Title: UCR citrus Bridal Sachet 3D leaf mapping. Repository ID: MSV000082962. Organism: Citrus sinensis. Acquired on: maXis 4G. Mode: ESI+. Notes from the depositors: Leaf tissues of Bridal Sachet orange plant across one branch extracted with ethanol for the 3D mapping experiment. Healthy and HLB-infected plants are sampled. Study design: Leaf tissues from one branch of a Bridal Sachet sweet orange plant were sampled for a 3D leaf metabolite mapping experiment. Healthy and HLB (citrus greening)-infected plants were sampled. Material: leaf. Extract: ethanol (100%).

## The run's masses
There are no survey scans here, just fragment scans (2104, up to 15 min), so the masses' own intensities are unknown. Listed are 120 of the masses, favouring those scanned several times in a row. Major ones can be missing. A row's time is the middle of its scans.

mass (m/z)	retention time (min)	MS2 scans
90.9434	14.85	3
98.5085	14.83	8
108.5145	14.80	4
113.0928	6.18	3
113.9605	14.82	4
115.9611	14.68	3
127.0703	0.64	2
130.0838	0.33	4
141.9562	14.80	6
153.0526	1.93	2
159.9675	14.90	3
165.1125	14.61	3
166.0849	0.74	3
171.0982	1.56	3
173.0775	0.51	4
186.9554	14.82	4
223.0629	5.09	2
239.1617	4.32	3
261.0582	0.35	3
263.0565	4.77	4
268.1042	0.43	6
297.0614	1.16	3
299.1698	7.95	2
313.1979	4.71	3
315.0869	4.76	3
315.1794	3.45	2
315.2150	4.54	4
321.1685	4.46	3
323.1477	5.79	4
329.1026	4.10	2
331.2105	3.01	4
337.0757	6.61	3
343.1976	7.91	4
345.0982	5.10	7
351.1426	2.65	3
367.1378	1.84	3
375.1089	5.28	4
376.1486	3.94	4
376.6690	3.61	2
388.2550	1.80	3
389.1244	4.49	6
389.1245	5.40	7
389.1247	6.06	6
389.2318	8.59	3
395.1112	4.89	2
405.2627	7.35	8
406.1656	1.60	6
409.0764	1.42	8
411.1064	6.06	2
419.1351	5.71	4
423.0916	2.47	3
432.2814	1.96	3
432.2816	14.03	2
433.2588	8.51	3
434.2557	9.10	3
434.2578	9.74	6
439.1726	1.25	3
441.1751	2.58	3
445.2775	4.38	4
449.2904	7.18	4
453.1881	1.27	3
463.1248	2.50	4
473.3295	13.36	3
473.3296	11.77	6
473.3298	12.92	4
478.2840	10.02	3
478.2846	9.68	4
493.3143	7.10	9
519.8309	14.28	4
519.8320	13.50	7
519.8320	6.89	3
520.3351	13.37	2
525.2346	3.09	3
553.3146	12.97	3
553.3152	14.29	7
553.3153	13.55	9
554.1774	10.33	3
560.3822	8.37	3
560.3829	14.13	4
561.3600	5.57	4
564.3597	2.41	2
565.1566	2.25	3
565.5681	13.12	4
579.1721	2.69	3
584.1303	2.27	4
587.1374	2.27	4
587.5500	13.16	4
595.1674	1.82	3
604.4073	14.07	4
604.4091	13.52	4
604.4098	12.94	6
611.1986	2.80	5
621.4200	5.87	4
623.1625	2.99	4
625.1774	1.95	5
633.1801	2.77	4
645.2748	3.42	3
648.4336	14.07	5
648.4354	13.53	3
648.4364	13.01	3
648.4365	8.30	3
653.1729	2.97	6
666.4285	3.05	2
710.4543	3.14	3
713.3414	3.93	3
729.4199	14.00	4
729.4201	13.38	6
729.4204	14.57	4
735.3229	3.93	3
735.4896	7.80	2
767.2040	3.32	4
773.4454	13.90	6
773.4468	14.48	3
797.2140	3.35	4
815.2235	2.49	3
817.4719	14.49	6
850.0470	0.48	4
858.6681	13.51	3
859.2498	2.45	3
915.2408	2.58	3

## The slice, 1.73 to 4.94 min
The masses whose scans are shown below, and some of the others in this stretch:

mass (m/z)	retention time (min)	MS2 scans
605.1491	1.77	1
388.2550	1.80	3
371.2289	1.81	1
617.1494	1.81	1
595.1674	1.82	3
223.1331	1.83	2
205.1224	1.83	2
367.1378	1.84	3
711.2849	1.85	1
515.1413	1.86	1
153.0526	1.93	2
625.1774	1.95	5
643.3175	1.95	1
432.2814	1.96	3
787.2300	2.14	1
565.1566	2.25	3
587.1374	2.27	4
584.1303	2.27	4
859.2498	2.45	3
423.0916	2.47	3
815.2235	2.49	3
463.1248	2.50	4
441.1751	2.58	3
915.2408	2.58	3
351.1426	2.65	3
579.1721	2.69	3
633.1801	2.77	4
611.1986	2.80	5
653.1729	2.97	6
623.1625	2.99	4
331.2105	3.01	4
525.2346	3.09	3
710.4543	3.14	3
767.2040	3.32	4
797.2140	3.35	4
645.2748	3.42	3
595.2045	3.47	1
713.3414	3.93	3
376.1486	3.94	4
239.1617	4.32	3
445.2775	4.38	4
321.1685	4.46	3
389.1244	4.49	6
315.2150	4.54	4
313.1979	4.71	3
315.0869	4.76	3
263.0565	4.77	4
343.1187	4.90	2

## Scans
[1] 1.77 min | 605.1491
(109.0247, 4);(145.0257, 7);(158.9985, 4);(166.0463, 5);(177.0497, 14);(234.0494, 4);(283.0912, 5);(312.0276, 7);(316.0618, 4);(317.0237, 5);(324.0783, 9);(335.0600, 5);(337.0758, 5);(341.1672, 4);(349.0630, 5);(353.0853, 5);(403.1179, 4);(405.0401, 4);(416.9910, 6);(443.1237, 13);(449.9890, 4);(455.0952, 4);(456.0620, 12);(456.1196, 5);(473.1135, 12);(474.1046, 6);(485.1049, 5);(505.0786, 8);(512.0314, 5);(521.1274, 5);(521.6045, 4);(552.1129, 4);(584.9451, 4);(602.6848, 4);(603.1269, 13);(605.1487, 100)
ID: Tentative composition C26H30NaO15+. This scan alone may not settle the call.
Peaks:
  109.0247 C4H6NaO2+
  145.0257 C7H6NaO2+
  283.0912 C15H16NaO4+
  349.0630 C9H17O14+
  605.1487 C26H30NaO15+ precursor

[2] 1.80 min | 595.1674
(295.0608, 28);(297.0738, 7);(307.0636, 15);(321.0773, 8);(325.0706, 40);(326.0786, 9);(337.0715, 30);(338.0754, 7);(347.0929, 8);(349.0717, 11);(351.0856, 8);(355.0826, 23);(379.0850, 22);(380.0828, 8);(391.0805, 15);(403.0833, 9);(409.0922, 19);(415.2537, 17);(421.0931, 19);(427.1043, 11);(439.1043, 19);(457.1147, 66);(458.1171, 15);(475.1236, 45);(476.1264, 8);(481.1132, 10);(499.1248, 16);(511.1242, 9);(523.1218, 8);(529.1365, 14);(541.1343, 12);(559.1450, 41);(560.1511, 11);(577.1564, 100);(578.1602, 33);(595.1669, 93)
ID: Neutral formula C27H30O15 ([M+H]+); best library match Vicenin 2, SMILES O=c1cc(-c2ccc(O)cc2)oc2c(C3OC(CO)C(O)C(O)C3O)c(O)c(C3OC(CO)C(O)C(O)C3O)c(O)c12. Regioisomers cannot be ruled out by MS2.
Peaks:
  295.0608 C17H11O5+
  307.0636 C11H15O10+
  325.0706 C18H13O6+
  337.0715 C19H13O6+
  347.0929 C14H19O10+
  351.0856 C20H15O6+
  379.0850 C14H19O12+
  403.0833 C16H19O12+
  409.0922 C15H21O13+
  421.0931 C16H21O13+
  439.1043 C16H23O14+
  475.1236 C23H23O11+
  499.1248 C25H23O11+
  511.1242 C26H23O11+
  523.1218 C27H23O11+
  529.1365 C26H25O12+
  541.1343 C27H25O12+ loss of 3 H2O
  559.1450 C27H27O13+ loss of 2 H2O
  577.1564 C27H29O14+ loss of H2O
  595.1669 C27H31O15+ precursor

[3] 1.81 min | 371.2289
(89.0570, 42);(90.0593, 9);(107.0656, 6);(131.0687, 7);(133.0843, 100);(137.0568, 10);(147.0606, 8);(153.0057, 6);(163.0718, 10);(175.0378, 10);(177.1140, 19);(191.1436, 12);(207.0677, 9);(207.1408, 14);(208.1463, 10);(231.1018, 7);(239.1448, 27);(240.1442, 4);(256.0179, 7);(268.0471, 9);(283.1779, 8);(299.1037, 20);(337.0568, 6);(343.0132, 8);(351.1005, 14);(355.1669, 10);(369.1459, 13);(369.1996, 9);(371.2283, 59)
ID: Tentative composition C16H35O9+. This scan alone may not settle the call.

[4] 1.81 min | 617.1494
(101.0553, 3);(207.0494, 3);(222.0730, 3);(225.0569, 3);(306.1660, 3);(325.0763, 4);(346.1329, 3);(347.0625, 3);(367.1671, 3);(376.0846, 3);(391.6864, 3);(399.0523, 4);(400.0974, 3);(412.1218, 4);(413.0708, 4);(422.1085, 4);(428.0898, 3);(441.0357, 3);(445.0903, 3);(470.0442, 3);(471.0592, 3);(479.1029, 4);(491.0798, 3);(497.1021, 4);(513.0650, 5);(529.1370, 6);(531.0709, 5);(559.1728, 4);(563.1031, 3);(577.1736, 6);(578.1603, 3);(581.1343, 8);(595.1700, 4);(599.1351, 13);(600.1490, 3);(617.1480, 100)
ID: Comes out with scan 2, and the two masses fit one molecule, C27H30O15, as [M+H]+ there and [M+Na]+ here. That would make the ion C27H30NaO15+.
Peaks:
  207.0494 C7H11O7+
  325.0763 C11H17O11+
  347.0625 C13H15O11+
  529.1370 C26H25O12+
  599.1351 C27H28NaO14+ loss of H2O
  617.1480 C27H30NaO15+ precursor
Possible structures for C27H30O15 [M+Na]+ (probability):
  Vicenin 2, O=c1cc(-c2ccc(O)cc2)oc2c(C3OC(CO)C(O)C(O)C3O)c(O)c(C3OC(CO)C(O)C(O)C3O)c(O)c12 (26%)
  something else (74%)

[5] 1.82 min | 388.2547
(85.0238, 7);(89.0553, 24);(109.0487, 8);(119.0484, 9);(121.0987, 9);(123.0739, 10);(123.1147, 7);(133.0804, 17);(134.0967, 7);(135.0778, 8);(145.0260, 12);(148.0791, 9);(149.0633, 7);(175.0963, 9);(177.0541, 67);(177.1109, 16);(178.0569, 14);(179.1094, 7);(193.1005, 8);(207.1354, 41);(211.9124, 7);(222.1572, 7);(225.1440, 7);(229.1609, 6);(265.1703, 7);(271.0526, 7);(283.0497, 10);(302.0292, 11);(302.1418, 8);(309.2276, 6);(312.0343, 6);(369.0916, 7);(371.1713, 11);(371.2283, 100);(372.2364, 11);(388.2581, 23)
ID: Likely Octaethylene glycol, OCCOCCOCCOCCOCCOCCOCCOCCO (C16H34O9, [M+NH4]+). This scan alone may not settle the call.
Peaks:
  109.0487 C3H9O4+
  119.0484 C8H7O+
  175.0963 C8H15O4+
  177.0541 C10H9O3+
  177.1109 C8H17O4+
  193.1005 C15H13+
  207.1354 C13H19O2+
  302.1418 C10H24NO9+ loss of C6H14
  309.2276 C15H33O6+ loss of CH5NO3
  371.2283 C16H35O9+ loss of NH3
Possible structures for C16H34O9 [M+NH4]+ (probability):
  Octaethylene glycol, OCCOCCOCCOCCOCCOCCOCCOCCO (85%)
  something else (15%)

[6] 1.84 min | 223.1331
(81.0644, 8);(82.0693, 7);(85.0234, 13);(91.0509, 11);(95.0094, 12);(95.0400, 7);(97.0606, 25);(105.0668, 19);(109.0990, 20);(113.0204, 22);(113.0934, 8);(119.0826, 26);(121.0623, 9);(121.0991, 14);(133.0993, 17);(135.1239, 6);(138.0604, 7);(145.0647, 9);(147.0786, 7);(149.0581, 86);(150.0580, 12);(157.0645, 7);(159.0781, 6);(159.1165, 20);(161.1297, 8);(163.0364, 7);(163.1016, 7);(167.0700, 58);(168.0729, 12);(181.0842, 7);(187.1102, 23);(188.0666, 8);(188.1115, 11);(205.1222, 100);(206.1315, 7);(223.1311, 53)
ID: The ion is C13H19O3+. This scan alone may not settle the call.
Peaks:
  133.0993 C10H13+ loss of C3H6O3
  145.0647 C10H9O+
  147.0786 C10H11O+ loss of C3H8O2
  149.0581 C9H9O2+ loss of C4H10O
  157.0645 C11H9O+
  159.1165 C12H15+ loss of CH2O2 + H2O
  167.0700 C9H11O3+ loss of C4H8
  181.0842 C10H13O3+ loss of C3H6
  187.1102 C13H15O+ loss of 2 H2O
  205.1222 C13H17O2+ loss of H2O
  223.1311 C13H19O3+ precursor
Possible structures for C13H18O3 [M+H]+ (probability):
  6-(1-hydroxyethyl)-2,2-dimethyl-3,4-dihydrochromen-8-ol, CC(O)c1cc(O)c2c(c1)CCC(C)(C)O2 (7%)
  3-butylidene-6,7-dihydroxy-4,5,6,7-tetrahydroinden-1-one, CCCC=C1CC(=O)C2=C1CCC(O)C2O (6%)
  Heteroplexisolide E, CC(=O)CCC=C1CC(C=C(C)C)OC1=O (4%)
  something else (83%)

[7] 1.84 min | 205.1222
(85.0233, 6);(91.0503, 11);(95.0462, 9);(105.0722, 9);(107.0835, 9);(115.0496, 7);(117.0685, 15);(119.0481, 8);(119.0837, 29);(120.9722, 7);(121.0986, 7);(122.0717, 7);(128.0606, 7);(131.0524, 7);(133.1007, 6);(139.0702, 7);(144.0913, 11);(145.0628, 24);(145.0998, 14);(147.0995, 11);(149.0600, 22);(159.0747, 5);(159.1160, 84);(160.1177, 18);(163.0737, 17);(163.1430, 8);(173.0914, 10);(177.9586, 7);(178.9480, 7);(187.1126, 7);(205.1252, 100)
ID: Mass differences fit C3H6 to 163.0737, CH2O2 to 159.1160, C4H8 to 149.0600, C2H4O2 to 145.0998. Ranked ion formulas (unconfirmed): C13H17O2+, score 0.92. If C13H17O2+: peaks explained: 187.1126 C13H15O+, 163.0737 C10H11O2+, 159.1160 C12H15+, 149.0600 C9H9O2+, 145.0998 C11H13+, 145.0628 C10H9O+, 133.1007 C10H13+, 119.0837 C9H11+, 119.0481 C8H7O+, 117.0685 C9H9+.

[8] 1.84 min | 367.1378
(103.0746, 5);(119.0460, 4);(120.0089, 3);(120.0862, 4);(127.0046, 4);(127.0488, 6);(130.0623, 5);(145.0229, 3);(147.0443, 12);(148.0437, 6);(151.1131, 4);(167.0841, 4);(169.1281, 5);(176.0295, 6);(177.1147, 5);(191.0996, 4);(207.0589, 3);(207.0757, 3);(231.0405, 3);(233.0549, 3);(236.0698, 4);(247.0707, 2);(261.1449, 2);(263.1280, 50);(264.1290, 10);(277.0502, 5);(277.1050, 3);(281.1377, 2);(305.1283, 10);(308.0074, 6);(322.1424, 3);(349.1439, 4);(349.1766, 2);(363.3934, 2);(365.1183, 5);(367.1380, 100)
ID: Likely formula C16H24O8 ([M+Na]+, ion C16H24NaO8+). This scan alone may not settle the call.
Peaks:
  103.0746 C5H11O2+
  119.0460 C6H8NaO+
  147.0443 C9H7O2+
  261.1449 C14H22NaO3+
  263.1280 C15H19O4+
  281.1377 C15H21O5+ loss of CH3NaO3
  367.1380 C16H24NaO8+ precursor

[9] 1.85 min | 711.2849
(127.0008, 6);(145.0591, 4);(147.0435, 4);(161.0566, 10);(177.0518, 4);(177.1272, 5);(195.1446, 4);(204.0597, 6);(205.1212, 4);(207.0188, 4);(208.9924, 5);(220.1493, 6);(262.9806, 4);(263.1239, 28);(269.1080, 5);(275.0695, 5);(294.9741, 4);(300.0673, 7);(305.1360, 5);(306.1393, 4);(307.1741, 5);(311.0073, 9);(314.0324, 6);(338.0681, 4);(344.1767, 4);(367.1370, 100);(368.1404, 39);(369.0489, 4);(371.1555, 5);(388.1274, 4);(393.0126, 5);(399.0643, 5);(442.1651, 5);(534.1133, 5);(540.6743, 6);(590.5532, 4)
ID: Comes out with scan 8, and together they fit one molecule, C16H24O8, as [M+Na]+ there and [2M+Na]+ here. That would make the ion C32H48NaO16+.
Peaks:
  147.0435 C9H7O2+
  161.0566 C8H10NaO2+
  177.0518 C8H10NaO3+
  177.1272 C12H17O+
  208.9924 C5H5O9+
  263.1239 C13H20NaO4+
  307.1741 C14H27O7+
  371.1555 C14H27O11+

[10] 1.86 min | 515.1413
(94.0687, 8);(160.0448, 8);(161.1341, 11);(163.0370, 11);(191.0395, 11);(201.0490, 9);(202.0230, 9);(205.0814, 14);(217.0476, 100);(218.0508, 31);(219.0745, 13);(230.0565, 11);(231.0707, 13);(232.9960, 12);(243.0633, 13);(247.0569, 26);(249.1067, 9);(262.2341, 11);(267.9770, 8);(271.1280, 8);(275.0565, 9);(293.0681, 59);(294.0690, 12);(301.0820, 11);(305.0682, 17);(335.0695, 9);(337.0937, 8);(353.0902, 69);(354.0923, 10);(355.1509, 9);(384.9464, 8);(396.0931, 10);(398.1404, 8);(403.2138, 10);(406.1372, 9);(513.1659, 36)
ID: The ion is C22H27O14+. This scan alone may not settle the call.
Peaks:
  163.0370 C9H7O3+
  217.0476 C12H9O4+
  231.0707 C6H15O9+
  243.0633 C14H11O4+
  247.0569 C13H11O5+
  275.0565 C14H11O6+
  293.0681 C7H17O12+
  301.0820 C20H13O3+
  305.0682 C8H17O12+

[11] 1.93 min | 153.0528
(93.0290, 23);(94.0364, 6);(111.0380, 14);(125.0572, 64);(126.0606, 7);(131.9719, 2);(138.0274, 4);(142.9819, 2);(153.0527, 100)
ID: Tentative composition C6H10NaO3+. This scan alone may not settle the call.
Peaks:
  125.0572 C5H10NaO2+ loss of CO
  153.0527 C6H10NaO3+ precursor

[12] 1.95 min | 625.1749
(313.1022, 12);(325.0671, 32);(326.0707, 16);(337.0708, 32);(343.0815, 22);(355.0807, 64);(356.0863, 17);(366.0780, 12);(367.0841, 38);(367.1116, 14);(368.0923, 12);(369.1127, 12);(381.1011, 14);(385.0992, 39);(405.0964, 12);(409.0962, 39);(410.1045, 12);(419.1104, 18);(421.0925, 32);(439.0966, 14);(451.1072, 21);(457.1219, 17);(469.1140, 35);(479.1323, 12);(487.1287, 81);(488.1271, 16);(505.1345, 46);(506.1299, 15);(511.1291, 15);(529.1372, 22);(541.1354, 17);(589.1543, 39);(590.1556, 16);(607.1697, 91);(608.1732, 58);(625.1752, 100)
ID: The ion is C28H33O16+.
Peaks:
  313.1022 C25H13+
  325.0671 C18H13O6+
  337.0708 C19H13O6+
  343.0815 C18H15O7+
  355.0807 C19H15O7+
  367.0841 C13H19O12+
  381.1011 C14H21O12+
  385.0992 C13H21O13+
  409.0962 C15H21O13+
  421.0925 C16H21O13+
  451.1072 C17H23O14+
  469.1140 C17H25O15+
  479.1323 C26H23O9+
  487.1287 C17H27O16+
  505.1345 C24H25O12+
  511.1291 C19H27O16+
  529.1372 C26H25O12+
  541.1354 C27H25O12+
  589.1543 C28H29O14+ loss of 2 H2O
  625.1752 C28H33O16+ precursor

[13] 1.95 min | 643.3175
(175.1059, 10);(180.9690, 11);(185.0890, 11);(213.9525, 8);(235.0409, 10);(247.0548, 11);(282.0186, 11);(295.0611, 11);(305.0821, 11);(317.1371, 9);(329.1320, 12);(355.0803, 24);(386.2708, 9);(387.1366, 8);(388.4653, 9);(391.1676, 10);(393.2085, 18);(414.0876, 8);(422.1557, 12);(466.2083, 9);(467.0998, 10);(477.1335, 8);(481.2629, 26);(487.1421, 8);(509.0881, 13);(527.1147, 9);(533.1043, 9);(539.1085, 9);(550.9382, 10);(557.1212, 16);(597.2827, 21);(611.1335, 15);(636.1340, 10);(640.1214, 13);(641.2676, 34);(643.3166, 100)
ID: The ion is C26H52NaO16+. This ion alone may not settle the call.

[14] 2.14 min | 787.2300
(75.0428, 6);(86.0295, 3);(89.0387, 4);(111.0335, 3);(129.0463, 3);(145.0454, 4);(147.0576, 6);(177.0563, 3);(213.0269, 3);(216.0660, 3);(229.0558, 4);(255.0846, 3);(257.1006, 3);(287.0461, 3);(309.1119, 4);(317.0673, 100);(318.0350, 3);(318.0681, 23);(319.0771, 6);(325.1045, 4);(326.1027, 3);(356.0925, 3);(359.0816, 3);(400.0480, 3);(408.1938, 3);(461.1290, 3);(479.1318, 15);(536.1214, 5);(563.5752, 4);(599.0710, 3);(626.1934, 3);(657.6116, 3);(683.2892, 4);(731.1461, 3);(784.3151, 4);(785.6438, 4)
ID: Likely formula C34H42O21 ([M+H]+, ion C34H43O21+).
Peaks:
  75.0428 C3H7O2+
  89.0387 C7H5+
  229.0558 C6H13O9+
  309.1119 C19H17O4+
  325.1045 C19H17O5+
Possible structures for C34H42O21 [M+H]+ (probability):
  COc1cc(-c2oc3cc(OC4OC(COC5OC(C)C(O)C(O)C5O)C(O)C(O)C4O)cc(O)c3c(=O)c2OC2OC(CO)C(O)C(O)C2O)ccc1O (5%)
  COc1cc(-c2oc3cc(O)cc(O)c3c(=O)c2OC2OC(COC3OC(C)C(O)C(O)C3O)C(O)C(O)C2OC2OC(CO)C(O)C(O)C2O)ccc1O (4%)
  COc1cc(-c2oc3cc(O)cc(O)c3c(=O)c2OC2OC(COC3OC(C)C(O)C(OC4OC(CO)C(O)C(O)C4O)C3O)C(O)C(O)C2O)ccc1O (3%)
  something else (88%)

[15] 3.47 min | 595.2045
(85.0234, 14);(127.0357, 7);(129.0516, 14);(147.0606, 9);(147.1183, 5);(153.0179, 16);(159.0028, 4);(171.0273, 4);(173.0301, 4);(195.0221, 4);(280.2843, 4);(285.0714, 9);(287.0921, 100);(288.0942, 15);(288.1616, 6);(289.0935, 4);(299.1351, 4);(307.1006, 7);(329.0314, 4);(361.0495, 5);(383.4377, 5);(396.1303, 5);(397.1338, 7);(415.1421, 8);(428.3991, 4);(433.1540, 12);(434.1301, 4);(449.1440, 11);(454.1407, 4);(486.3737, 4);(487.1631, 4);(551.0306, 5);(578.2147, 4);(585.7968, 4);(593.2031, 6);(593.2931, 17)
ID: The ion is C28H35O14+.
Peaks:
  153.0179 C7H5O4+
  287.0921 C16H15O5+
  307.1006 C12H19O9+
  329.0314 C9H13O13+
  397.1338 C15H25O12+
  415.1421 C15H27O13+
  449.1440 C22H25O10+

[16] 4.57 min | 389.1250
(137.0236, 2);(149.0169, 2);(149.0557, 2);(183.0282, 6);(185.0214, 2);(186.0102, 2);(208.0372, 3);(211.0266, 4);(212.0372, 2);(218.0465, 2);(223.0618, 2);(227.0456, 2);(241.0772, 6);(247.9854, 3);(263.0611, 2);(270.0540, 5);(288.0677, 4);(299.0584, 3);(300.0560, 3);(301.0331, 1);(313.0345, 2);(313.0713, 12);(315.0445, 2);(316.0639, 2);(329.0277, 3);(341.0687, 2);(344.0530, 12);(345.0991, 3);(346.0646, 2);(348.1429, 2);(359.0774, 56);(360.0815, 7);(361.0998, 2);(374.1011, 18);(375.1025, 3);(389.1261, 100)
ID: Tentative: 3'-Demethylnobiletin (C20H20O8, [M+H]+), O(C)c1c(OC)c(OC)c2oc(-c3ccc(OC)c(O)c3)cc(=O)c2c1OC, or a close isomer.
Peaks:
  137.0236 C7H5O3+
  183.0282 C8H7O5+
  301.0331 C15H9O7+ loss of C5H12O
  313.0713 C17H13O6+ loss of C3H8O2
  359.0774 C18H15O8+ loss of C2H6
  389.1261 C20H21O8+ precursor

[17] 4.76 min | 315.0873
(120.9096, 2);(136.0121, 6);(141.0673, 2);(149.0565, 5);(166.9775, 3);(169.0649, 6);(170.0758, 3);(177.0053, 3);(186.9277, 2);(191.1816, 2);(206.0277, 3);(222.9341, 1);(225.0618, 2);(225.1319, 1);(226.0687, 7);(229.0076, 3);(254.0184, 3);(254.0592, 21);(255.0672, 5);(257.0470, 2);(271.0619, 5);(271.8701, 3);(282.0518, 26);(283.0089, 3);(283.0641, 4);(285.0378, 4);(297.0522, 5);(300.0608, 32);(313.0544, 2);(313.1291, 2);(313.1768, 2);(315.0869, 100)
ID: Likely formula C17H14O6 ([M+H]+, ion C17H15O6+).
Peaks:
  169.0649 C12H9O+
  285.0378 C15H9O6+ loss of C2H6
  315.0869 C17H15O6+ precursor

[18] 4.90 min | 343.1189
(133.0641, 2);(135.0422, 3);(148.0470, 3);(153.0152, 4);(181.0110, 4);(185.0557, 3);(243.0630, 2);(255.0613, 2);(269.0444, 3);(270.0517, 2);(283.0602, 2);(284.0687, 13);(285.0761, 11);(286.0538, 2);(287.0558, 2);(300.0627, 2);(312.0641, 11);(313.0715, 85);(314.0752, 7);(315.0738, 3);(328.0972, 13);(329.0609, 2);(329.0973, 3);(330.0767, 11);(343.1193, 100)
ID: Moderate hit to 6-Demethoxytangeretin, COc1ccc(-c2cc(=O)c3c(OC)cc(OC)c(OC)c3o2)cc1; C19H18O6 as [M+H]+. The formula is firmer than the structure.
Peaks:
  133.0641 C9H9O+
  135.0422 C8H7O2+
  181.0110 C8H5O5+
  243.0630 C14H11O4+
  283.0602 C16H11O5+ loss of C3H8O
  285.0761 C16H13O5+ loss of C3H6O
  313.0715 C17H13O6+ loss of C2H6
  343.1193 C19H19O6+ precursor

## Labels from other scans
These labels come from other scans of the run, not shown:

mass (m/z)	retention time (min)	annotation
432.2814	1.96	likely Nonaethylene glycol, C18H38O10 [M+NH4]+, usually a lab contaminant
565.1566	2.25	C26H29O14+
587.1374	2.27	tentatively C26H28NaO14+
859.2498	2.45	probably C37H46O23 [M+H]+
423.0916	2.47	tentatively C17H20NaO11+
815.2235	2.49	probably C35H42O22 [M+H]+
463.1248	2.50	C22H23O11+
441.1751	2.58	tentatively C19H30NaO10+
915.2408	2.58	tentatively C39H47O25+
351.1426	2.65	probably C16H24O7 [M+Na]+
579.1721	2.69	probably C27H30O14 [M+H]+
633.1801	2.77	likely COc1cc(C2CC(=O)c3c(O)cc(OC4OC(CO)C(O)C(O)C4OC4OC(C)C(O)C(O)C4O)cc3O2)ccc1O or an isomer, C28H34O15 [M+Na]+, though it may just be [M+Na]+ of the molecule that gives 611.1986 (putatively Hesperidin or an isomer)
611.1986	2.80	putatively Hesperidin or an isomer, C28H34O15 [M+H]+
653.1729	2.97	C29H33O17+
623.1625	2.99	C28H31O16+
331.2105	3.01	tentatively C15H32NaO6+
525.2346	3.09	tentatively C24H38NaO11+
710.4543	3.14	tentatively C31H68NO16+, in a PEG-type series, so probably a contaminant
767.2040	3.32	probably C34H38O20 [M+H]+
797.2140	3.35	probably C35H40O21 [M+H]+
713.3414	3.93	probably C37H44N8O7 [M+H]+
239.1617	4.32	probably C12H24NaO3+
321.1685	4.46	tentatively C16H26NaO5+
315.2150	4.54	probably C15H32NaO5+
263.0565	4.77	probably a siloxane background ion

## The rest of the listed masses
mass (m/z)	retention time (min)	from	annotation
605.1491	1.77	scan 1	tentatively C26H30NaO15+
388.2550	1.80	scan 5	likely Octaethylene glycol, C16H34O9 [M+NH4]+, usually a lab contaminant
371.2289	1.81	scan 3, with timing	probably [M+H]+ of the molecule that gives 388.2550 (likely Octaethylene glycol), usually a lab contaminant
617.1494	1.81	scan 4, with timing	probably [M+Na]+ of the molecule that gives 595.1674 (putatively Vicenin 2)
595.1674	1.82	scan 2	putatively Vicenin 2, C27H30O15 [M+H]+
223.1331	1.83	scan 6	probably C13H19O3+
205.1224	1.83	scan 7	unknown
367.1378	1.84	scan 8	probably C16H24O8 [M+Na]+
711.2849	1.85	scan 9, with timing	probably [2M+Na]+ of the molecule that gives 367.1378 (C16H24O8)
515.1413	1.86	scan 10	probably C22H27O14+
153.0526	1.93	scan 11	tentatively C6H10NaO3+
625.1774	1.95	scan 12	C28H33O16+
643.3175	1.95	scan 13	probably C26H52NaO16+
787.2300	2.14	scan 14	probably C34H42O21 [M+H]+
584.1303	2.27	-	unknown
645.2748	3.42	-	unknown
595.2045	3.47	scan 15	C28H35O14+
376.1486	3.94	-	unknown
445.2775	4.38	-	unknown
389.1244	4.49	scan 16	tentatively 3'-Demethylnobiletin or an isomer, C20H20O8 [M+H]+
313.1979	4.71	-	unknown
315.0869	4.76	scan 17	probably C17H14O6 [M+H]+
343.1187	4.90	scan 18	tentatively 6-Demethoxytangeretin or an isomer, C19H18O6 [M+H]+

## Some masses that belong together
- At 1.80 min, 2 masses probably come from one molecule, likely Octaethylene glycol (C16H34O9), usually a lab contaminant: 388.2550 [M+NH4]+ and 371.2289 [M+H]+.
- At 1.82 min, 2 masses probably come from one molecule, putatively Vicenin 2 (C27H30O15): 595.1674 [M+H]+ and 617.1494 [M+Na]+.
- At 1.84 min, 2 masses probably come from one molecule, C16H24O8: 367.1378 [M+Na]+ and 711.2849 [2M+Na]+.